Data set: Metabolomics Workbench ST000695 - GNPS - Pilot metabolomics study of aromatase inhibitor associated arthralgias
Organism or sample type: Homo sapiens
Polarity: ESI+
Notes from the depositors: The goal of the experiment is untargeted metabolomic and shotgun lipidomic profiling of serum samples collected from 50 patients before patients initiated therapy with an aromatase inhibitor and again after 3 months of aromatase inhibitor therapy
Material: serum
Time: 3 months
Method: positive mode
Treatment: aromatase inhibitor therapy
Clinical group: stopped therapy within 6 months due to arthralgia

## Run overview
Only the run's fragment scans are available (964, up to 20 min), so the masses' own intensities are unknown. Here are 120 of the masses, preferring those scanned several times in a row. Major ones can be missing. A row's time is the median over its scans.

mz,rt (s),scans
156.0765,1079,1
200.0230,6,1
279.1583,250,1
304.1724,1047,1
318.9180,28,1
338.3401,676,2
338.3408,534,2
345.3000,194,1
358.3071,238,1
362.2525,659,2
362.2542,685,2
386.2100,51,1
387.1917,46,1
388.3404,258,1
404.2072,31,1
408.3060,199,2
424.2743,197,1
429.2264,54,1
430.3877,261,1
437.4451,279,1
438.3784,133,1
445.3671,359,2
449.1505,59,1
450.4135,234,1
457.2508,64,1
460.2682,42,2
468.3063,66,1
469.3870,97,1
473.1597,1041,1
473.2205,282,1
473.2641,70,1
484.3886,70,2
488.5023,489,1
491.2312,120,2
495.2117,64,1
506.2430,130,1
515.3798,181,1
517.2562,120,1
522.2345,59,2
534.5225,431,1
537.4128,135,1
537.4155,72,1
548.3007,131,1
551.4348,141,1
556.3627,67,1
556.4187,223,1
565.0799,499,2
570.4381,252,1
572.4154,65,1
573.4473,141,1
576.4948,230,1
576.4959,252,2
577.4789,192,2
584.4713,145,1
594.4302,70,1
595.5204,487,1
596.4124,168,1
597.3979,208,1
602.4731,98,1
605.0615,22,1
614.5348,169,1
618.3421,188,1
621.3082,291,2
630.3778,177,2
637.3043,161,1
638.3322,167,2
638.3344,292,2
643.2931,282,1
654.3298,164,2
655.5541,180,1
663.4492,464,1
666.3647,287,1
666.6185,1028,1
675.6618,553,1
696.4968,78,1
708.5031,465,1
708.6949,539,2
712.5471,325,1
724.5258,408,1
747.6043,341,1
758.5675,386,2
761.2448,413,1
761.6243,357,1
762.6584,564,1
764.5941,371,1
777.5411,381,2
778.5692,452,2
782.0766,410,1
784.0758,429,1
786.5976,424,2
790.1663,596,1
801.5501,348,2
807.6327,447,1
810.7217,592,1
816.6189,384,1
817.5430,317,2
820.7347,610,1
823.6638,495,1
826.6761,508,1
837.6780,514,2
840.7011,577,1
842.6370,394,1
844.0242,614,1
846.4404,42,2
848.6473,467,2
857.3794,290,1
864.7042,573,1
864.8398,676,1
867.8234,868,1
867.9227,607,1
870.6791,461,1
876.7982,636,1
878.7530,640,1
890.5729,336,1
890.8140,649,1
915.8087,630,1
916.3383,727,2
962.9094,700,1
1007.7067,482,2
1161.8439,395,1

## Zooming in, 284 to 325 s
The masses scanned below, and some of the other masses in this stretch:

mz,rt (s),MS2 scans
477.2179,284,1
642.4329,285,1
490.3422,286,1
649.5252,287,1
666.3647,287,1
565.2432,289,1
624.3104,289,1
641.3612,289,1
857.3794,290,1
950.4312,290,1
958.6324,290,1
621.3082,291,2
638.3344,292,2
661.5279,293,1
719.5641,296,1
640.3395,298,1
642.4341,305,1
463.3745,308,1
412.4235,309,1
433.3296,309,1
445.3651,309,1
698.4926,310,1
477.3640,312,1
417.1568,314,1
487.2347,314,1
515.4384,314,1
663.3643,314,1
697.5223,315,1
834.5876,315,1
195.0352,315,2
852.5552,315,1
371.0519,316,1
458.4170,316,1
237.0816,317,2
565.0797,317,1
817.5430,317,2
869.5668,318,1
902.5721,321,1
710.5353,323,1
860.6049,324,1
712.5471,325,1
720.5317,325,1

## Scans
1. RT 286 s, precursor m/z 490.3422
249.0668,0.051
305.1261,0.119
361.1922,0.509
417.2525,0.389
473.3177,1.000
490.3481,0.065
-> Best ion formula, uncertain: C29H49NO3P+. Class: Benzene and substituted derivatives.
Peak assignments: 249.0668 C13H14O3P+; 361.1922 C21H30O3P+; 473.3177 C29H46O3P+; 490.3481 C29H49NO3P+ precursor

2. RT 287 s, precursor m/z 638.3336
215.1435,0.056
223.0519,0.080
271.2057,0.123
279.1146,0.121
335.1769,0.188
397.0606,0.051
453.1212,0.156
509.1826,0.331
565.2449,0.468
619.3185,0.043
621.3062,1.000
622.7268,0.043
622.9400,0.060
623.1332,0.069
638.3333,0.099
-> Composition C33H54NO7P2+; not identified further. Another ion of the same compound would help confirm this.

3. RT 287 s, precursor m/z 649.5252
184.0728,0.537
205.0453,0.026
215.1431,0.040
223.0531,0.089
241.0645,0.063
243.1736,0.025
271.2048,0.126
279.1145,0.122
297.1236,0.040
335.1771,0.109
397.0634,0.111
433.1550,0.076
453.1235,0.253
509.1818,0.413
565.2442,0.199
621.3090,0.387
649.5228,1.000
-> Lipid: SM 30:0;O2 (C35H73N2O6P, [M+H]+).
Peak assignments: 184.0728 C5H15NO4P+; 215.1431 C15H19O+; 223.0531 C11H12O3P+; 243.1736 C17H23O+; 271.2048 C19H27O+; 649.5228 C35H74N2O6P+ precursor

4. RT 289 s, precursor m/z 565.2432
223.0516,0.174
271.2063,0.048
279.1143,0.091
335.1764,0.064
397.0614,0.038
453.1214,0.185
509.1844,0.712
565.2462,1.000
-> Best ion formula, uncertain: C29H43O7P2+.
Peak assignments: 271.2063 C19H27O+; 397.0614 C17H19O7P2+; 453.1214 C21H27O7P2+; 509.1844 C25H35O7P2+; 565.2462 C29H43O7P2+ precursor

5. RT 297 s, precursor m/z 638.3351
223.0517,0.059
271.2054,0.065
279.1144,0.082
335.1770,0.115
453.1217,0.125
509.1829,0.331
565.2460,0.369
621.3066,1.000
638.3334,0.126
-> Best ion formula, uncertain: C33H54NO7P2+.

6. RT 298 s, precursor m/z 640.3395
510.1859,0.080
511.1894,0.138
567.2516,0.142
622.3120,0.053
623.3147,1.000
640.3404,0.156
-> Precursor loses NH3 to 623.3147. Formula candidates: C35H50N3O6S+ 0.17. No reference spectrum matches.

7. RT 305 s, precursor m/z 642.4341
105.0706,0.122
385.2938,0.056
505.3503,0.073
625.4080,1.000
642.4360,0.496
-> Best ion formula, uncertain: C38H60NO7+.
Peak assignments: 105.0706 C8H9+; 385.2938 C22H41O5+; 505.3503 C30H49O6+; 625.4080 C38H57O7+; 642.4360 C38H60NO7+ precursor
Ranked candidates for C38H56O7 [M+NH4]+: 0.10 CCCCCCCCCCCCCCCC(=O)OCC(O)C1OC(c2ccc(C)cc2)OC2COC(c3ccc(C)cc3)OC21 (in silico); 0.90 not listed

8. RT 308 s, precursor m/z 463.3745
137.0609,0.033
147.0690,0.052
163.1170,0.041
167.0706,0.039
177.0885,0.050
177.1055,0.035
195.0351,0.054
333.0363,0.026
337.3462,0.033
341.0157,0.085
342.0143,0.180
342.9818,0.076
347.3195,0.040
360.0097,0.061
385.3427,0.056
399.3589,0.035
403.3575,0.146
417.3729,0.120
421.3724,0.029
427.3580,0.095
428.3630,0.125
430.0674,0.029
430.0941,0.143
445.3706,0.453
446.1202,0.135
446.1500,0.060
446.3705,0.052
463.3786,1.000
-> Best ion formula, uncertain: C29H51O4+. This scan alone may not settle the call.

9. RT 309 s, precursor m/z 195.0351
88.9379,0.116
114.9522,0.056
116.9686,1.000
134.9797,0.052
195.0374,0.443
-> Likely inorganic or metal-containing ion.

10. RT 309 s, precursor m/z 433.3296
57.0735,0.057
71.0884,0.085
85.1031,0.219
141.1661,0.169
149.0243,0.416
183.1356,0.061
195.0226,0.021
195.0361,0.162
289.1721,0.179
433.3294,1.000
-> Composition C27H45O4+; not identified further.

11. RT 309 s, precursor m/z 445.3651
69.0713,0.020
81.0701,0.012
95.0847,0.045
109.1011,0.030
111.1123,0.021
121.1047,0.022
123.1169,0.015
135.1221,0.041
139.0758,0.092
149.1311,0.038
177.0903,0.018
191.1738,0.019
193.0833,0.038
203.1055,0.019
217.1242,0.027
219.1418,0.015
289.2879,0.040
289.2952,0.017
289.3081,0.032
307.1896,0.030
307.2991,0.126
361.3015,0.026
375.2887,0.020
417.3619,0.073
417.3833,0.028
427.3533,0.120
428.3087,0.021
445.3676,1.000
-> Best ion formula, uncertain: C29H49O3+.

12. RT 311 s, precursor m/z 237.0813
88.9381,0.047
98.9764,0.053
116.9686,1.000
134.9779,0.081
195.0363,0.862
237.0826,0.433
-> Likely inorganic or metal-containing ion.

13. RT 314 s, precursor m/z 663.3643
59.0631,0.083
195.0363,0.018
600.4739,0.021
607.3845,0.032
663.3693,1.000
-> Best ion formula, uncertain: C35H57N2O6P2+. Another ion of the same compound would help confirm this.

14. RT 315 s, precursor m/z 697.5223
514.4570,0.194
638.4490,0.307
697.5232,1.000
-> Composition C37H75N2NaO6P+; not identified further.

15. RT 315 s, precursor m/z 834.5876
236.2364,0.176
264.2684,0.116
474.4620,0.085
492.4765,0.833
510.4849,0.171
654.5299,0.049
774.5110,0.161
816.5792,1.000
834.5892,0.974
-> Composition C44H84NO13+; not identified further. Class: Sphingolipids.
Peak assignments: 236.2364 C16H30N+; 264.2684 C18H34N+; 492.4765 C32H62NO2+; 654.5299 C38H72NO7+; 774.5110 C41H74O13+•; 834.5892 C44H84NO13+ precursor

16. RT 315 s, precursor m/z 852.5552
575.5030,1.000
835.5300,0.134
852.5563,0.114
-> Likely formula C43H79O13P ([M+NH4]+, ion C43H83NO13P+). Class: Glycerophospholipids.
Peak assignments: 575.5030 C37H67O4+; 835.5300 C43H80O13P+; 852.5563 C43H83NO13P+ precursor

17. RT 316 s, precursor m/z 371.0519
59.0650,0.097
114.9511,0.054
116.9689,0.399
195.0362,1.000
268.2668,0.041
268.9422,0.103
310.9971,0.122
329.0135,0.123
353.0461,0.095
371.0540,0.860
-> Likely metal adduct ion. This scan alone may not settle the call.

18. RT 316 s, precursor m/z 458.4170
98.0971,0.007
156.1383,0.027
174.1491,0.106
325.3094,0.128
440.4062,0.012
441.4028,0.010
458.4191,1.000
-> Best ion formula, uncertain: C27H56NO4+. This scan alone may not settle the call.
Peak assignments: 98.0971 C6H12N+; 156.1383 C9H18NO+; 174.1491 C9H20NO2+; 325.3094 C21H41O2+; 458.4191 C27H56NO4+ precursor

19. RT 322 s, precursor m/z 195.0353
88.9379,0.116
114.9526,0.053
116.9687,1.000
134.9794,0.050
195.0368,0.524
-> Likely inorganic or metal-containing ion.

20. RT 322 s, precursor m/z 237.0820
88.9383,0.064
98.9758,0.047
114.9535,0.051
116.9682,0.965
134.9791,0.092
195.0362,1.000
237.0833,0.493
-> Likely inorganic or metal-containing ion.

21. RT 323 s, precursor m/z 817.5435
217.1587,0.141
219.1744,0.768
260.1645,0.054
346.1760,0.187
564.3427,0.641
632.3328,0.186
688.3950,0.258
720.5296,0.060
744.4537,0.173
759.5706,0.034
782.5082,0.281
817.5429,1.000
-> Likely formula C48H69N3O7 ([M+NH4]+, ion C48H73N4O7+). Class: Benzene and substituted derivatives.
Peak assignments: 217.1587 C15H21O+; 219.1744 C15H23O+; 260.1645 C16H22NO2+; 346.1760 C18H24N3O4+; 564.3427 C33H46N3O5+; 632.3328 C36H46N3O7+; 688.3950 C40H54N3O7+; 720.5296 C44H70N3O5+; 782.5082 C48H68N3O6+; 817.5429 C48H73N4O7+ precursor
Ranked candidates for C48H69N3O7 [M+NH4]+: 0.12 CC(C)(C)c1cc(Cn2c(=O)n(Cc3cc(C(C)(C)C)c(O)c(C(C)(C)C)c3)c(=O)n(C(O)c3cc(C(C)(C)C)c(O)c(C(C)(C)C)c3)c2=O)cc(C(C)(C)C)c1O (in silico); 0.04 CC(C)(C)c1cc(Cn2c(=O)n(Cc3cc(C(C)(C)C)c(O)c(C(C)(C)C)c3)c(=O)n(Cc3cc(C(C)(C)C)c(O)c(C(C)(C)CO)c3)c2=O)cc(C(C)(C)C)c1O (in silico); 0.84 not listed

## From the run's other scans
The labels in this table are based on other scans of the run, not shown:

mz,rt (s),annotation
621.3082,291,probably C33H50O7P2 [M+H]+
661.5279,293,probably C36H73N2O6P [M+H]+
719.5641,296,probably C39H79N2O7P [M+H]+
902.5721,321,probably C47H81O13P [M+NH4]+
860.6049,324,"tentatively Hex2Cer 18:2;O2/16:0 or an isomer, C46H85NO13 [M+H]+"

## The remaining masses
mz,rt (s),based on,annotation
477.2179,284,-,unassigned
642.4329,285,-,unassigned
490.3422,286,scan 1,tentatively C29H49NO3P+
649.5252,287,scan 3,"SM 30:0;O2, C35H73N2O6P [M+H]+"
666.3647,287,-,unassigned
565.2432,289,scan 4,tentatively C29H43O7P2+
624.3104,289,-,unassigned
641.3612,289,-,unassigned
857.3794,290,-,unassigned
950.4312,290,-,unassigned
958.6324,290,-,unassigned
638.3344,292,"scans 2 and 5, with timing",probably [M+NH4]+ of the molecule that gives 621.3082 (C33H50O7P2)
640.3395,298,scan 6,unassigned
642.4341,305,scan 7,tentatively C38H60NO7+
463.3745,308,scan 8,tentatively C29H51O4+
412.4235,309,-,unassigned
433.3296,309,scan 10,probably C27H45O4+
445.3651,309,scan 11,tentatively C29H49O3+
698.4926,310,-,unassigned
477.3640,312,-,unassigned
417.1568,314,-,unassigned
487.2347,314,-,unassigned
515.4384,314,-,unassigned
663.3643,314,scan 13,tentatively C35H57N2O6P2+
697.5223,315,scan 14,probably C37H75N2NaO6P+
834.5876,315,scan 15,C44H84NO13+
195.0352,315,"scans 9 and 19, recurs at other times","probably an inorganic or metal-containing ion (perhaps background, or a peak's tail)"
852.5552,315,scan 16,probably C43H79O13P [M+NH4]+
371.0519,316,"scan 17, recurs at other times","probably a metal adduct ion (perhaps background, or a peak's tail)"
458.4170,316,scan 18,tentatively C27H56NO4+
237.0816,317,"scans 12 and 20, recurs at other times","probably an inorganic or metal-containing ion (perhaps background, or a peak's tail)"
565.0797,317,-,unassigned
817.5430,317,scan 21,probably C48H69N3O7 [M+NH4]+
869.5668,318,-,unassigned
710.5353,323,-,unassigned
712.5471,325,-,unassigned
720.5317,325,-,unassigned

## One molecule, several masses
- At 291 s, 2 masses probably come from one molecule, C33H50O7P2: 621.3082 [M+H]+ and 638.3344 [M+NH4]+.